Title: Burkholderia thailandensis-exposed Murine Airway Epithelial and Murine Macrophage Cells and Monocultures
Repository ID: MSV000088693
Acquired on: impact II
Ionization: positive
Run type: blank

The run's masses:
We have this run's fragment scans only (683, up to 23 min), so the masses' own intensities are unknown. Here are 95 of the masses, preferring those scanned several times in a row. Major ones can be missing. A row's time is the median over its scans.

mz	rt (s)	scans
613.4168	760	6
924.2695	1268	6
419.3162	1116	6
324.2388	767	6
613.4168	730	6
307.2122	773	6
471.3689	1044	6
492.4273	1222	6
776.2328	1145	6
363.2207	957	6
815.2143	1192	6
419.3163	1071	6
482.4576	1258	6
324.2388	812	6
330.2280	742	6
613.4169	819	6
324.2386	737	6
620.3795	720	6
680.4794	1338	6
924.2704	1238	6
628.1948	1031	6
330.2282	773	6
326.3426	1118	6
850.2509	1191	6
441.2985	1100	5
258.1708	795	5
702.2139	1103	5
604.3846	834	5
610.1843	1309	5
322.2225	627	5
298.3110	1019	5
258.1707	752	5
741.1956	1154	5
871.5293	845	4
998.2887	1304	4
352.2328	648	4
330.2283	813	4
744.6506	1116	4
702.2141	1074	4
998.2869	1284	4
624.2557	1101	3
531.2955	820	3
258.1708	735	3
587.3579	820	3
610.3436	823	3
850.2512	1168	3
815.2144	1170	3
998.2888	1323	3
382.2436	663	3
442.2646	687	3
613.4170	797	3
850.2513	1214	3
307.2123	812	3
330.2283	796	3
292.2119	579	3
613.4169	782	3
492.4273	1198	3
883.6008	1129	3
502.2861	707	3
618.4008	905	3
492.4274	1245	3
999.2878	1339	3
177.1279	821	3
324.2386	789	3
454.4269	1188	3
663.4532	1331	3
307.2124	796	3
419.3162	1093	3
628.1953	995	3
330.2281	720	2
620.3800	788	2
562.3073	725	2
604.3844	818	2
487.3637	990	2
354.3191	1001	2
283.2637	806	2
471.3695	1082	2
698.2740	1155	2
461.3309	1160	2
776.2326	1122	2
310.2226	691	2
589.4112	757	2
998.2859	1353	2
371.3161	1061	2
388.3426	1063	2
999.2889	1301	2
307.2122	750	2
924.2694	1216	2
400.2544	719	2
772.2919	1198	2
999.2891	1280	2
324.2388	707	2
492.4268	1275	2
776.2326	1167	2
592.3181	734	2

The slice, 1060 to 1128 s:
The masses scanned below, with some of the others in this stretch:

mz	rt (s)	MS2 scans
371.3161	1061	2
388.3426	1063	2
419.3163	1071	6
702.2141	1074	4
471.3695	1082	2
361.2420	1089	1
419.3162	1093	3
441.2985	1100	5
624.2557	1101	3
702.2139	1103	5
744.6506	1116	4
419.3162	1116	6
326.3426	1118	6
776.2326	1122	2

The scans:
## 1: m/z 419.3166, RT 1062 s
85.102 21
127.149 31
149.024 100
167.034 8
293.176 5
Peaks explained: 293.176 C17H25O4+, 167.034 C8H7O4+, 149.024 C8H5O3+, 127.149 C9H19+, 85.102 C6H13+. Tentatively Diisononyl phthalate, CC(C)CCCCCCOC(=O)c1ccccc1C(=O)OCCCCCCC(C)C or a related isomer (C26H42O4, [M+H]+). (p = 0.63). Likely class: Benzene and substituted derivatives.
Ranked candidates for C26H42O4 [M+H]+:
  Diisononyl phthalate, CC(C)CCCCCCOC(=O)c1ccccc1C(=O)OCCCCCCC(C)C 43%
  Bis(3,5,5-trimethylhexyl) phthalate, CC(CCOC(=O)c1ccccc1C(=O)OCCC(C)CC(C)(C)C)CC(C)(C)C 6%
  Di(2,6-dimethyl-4-heptyl) phthalate, CC(C)CC(CC(C)C)OC(=O)c1ccccc1C(=O)OC(CC(C)C)CC(C)C 3%
  bis(4,6-dimethylheptyl) benzene-1,2-dicarboxylate, CC(C)CC(C)CCCOC(=O)c1ccccc1C(=O)OCCCC(C)CC(C)C 3%
  other 45%

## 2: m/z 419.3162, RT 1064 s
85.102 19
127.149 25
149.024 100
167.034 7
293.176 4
Fragment formulas: 149.024 C8H5O3+, 127.149 C9H19+, 85.102 C6H13+. Likely formula C26H42O4 ([M+H]+, ion C26H43O4+). (p = 0.77)

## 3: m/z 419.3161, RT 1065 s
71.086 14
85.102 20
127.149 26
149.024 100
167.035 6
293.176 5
Fragments: 149.024 C8H5O3+, 127.149 C9H19+, 85.102 C6H13+, 71.086 C5H11+. [M+H]+ of C26H42O4; probably Diisononyl phthalate, CC(C)CCCCCCOC(=O)c1ccccc1C(=O)OCCCCCCC(C)C or a near isomer. (p = 0.75)

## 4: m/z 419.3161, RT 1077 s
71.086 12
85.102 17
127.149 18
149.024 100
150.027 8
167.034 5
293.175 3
Peaks explained: 167.034 C8H7O4+, 149.024 C8H5O3+, 127.149 C9H19+, 85.102 C6H13+, 71.086 C5H11+. [M+H]+ of C26H42O4; probably Diisononyl phthalate, CC(C)CCCCCCOC(=O)c1ccccc1C(=O)OCCCCCCC(C)C or a near isomer. (p = 0.75) Likely class: Benzene and substituted derivatives.

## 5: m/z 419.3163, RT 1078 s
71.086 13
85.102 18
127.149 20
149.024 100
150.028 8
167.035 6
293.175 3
Assigned product ions: 149.024 C8H5O3+, 127.149 C9H19+, 85.102 C6H13+. [M+H]+ of C26H42O4; probably Diisononyl phthalate, CC(C)CCCCCCOC(=O)c1ccccc1C(=O)OCCCCCCC(C)C or a near isomer. (p = 0.74) Likely class: Benzene and substituted derivatives.

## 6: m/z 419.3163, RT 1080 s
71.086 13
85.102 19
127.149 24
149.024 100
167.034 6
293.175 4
Peaks explained: 293.175 C17H25O4+, 167.034 C8H7O4+, 149.024 C8H5O3+, 127.149 C9H19+, 85.102 C6H13+, 71.086 C5H11+. [M+H]+ of C26H42O4; probably Diisononyl phthalate, CC(C)CCCCCCOC(=O)c1ccccc1C(=O)OCCCCCCC(C)C or a near isomer. (p = 0.76) Likely class: Benzene and substituted derivatives.

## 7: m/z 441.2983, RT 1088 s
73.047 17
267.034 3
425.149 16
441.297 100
Composition C26H42NaO4+; not identified further. This ion alone may not settle the call.

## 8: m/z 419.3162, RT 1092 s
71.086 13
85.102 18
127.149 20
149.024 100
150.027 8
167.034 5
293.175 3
Assigned ions: 149.024 C8H5O3+, 127.149 C9H19+, 85.102 C6H13+, 71.086 C5H11+. [M+H]+ of C26H42O4; probably Diisononyl phthalate, CC(C)CCCCCCOC(=O)c1ccccc1C(=O)OCCCCCCC(C)C or a near isomer. (p = 0.75) Likely class: Benzene and substituted derivatives.

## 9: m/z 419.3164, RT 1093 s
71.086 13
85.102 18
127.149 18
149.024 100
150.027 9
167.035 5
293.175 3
Assigned product ions: 149.024 C8H5O3+, 85.102 C6H13+. [M+H]+ of C26H42O4; probably Diisononyl phthalate, CC(C)CCCCCCOC(=O)c1ccccc1C(=O)OCCCCCCC(C)C or a near isomer. (p = 0.75) Likely class: Benzene and substituted derivatives.

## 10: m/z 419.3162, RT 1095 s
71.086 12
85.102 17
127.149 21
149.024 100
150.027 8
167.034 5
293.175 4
Assigned product ions: 149.024 C8H5O3+, 127.149 C9H19+. [M+H]+ of C26H42O4; probably Diisononyl phthalate, CC(C)CCCCCCOC(=O)c1ccccc1C(=O)OCCCCCCC(C)C or a near isomer. (p = 0.75) Likely class: Benzene and substituted derivatives.

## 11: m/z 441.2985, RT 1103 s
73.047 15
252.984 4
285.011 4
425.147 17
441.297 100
Composition C26H42NaO4+; not identified further. This ion alone may not settle the call.

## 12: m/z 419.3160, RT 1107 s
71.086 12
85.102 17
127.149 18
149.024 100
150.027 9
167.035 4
Fragment formulas: 149.024 C8H5O3+, 127.149 C9H19+, 85.102 C6H13+, 71.086 C5H11+. [M+H]+ of C26H42O4; probably Diisononyl phthalate, CC(C)CCCCCCOC(=O)c1ccccc1C(=O)OCCCCCCC(C)C or a near isomer. (p = 0.75) Likely class: Benzene and substituted derivatives.

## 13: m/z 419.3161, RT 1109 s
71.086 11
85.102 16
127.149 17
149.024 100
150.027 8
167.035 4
[M+H]+ of C26H42O4; probably Diisononyl phthalate, CC(C)CCCCCCOC(=O)c1ccccc1C(=O)OCCCCCCC(C)C or a near isomer. (p = 0.75) Likely class: Benzene and substituted derivatives.

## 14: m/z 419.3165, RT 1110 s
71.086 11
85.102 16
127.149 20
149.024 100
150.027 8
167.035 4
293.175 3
[M+H]+ of C26H42O4; probably Diisononyl phthalate, CC(C)CCCCCCOC(=O)c1ccccc1C(=O)OCCCCCCC(C)C or a near isomer. (p = 0.75) Likely class: Benzene and substituted derivatives.

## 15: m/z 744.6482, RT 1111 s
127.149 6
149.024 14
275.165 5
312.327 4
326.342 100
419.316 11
Ranked ion formulas (unconfirmed): C47H86NO5+, score 0.69. If right, neutral C47H82O5, [M+NH4]+. Under C47H86NO5+: assigned ions: 419.316 C26H43O4+, 326.342 C21H44NO+, 149.024 C8H5O3+, 127.149 C9H19+.

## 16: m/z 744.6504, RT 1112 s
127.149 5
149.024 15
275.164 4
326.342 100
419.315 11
Ranked ion formulas (unconfirmed): C47H86NO5+, score 0.63. If right, neutral C47H82O5, [M+NH4]+. Under C47H86NO5+: fragment formulas: 419.315 C26H43O4+, 326.342 C21H44NO+, 149.024 C8H5O3+, 127.149 C9H19+.

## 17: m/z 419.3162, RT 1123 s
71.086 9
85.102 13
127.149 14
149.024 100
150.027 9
Assigned ions: 149.024 C8H5O3+, 127.149 C9H19+, 85.102 C6H13+, 71.086 C5H11+. [M+H]+ of C26H42O4; probably Diisononyl phthalate, CC(C)CCCCCCOC(=O)c1ccccc1C(=O)OCCCCCCC(C)C or a near isomer. (p = 0.75) Likely class: Benzene and substituted derivatives.

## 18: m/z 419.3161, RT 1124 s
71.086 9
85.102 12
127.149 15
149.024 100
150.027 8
Fragments: 149.024 C8H5O3+, 127.149 C9H19+. [M+H]+ of C26H42O4; probably Diisononyl phthalate, CC(C)CCCCCCOC(=O)c1ccccc1C(=O)OCCCCCCC(C)C or a near isomer. (p = 0.75) Likely class: Benzene and substituted derivatives.

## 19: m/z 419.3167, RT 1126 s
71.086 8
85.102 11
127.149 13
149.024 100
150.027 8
Assigned product ions: 149.024 C8H5O3+, 127.149 C9H19+. [M+H]+ of C26H42O4; probably Diisononyl phthalate, CC(C)CCCCCCOC(=O)c1ccccc1C(=O)OCCCCCCC(C)C or a near isomer. (p = 0.75) Likely class: Benzene and substituted derivatives.

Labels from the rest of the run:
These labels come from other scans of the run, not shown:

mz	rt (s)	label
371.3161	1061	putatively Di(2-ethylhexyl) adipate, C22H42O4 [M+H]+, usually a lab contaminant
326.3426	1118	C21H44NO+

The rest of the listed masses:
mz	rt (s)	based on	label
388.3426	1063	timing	probably [M+NH4]+ of the molecule that gives 371.3161 (putatively Di(2-ethylhexyl) adipate), usually a lab contaminant
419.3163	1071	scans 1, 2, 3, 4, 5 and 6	likely Diisononyl phthalate or an isomer, C26H42O4 [M+H]+, usually a lab contaminant
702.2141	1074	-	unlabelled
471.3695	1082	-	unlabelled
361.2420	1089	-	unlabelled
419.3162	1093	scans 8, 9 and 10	likely Diisononyl phthalate or an isomer, C26H42O4 [M+H]+, usually a lab contaminant
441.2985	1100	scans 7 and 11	probably C26H42NaO4+
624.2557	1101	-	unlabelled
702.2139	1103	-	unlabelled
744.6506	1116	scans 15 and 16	unlabelled
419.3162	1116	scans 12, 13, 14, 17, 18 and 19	likely Diisononyl phthalate or an isomer, C26H42O4 [M+H]+, usually a lab contaminant
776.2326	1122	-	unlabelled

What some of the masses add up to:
- At 1061 s, 2 masses probably come from one molecule, putatively Di(2-ethylhexyl) adipate (C22H42O4), usually a lab contaminant: 371.3161 [M+H]+ and 388.3426 [M+NH4]+.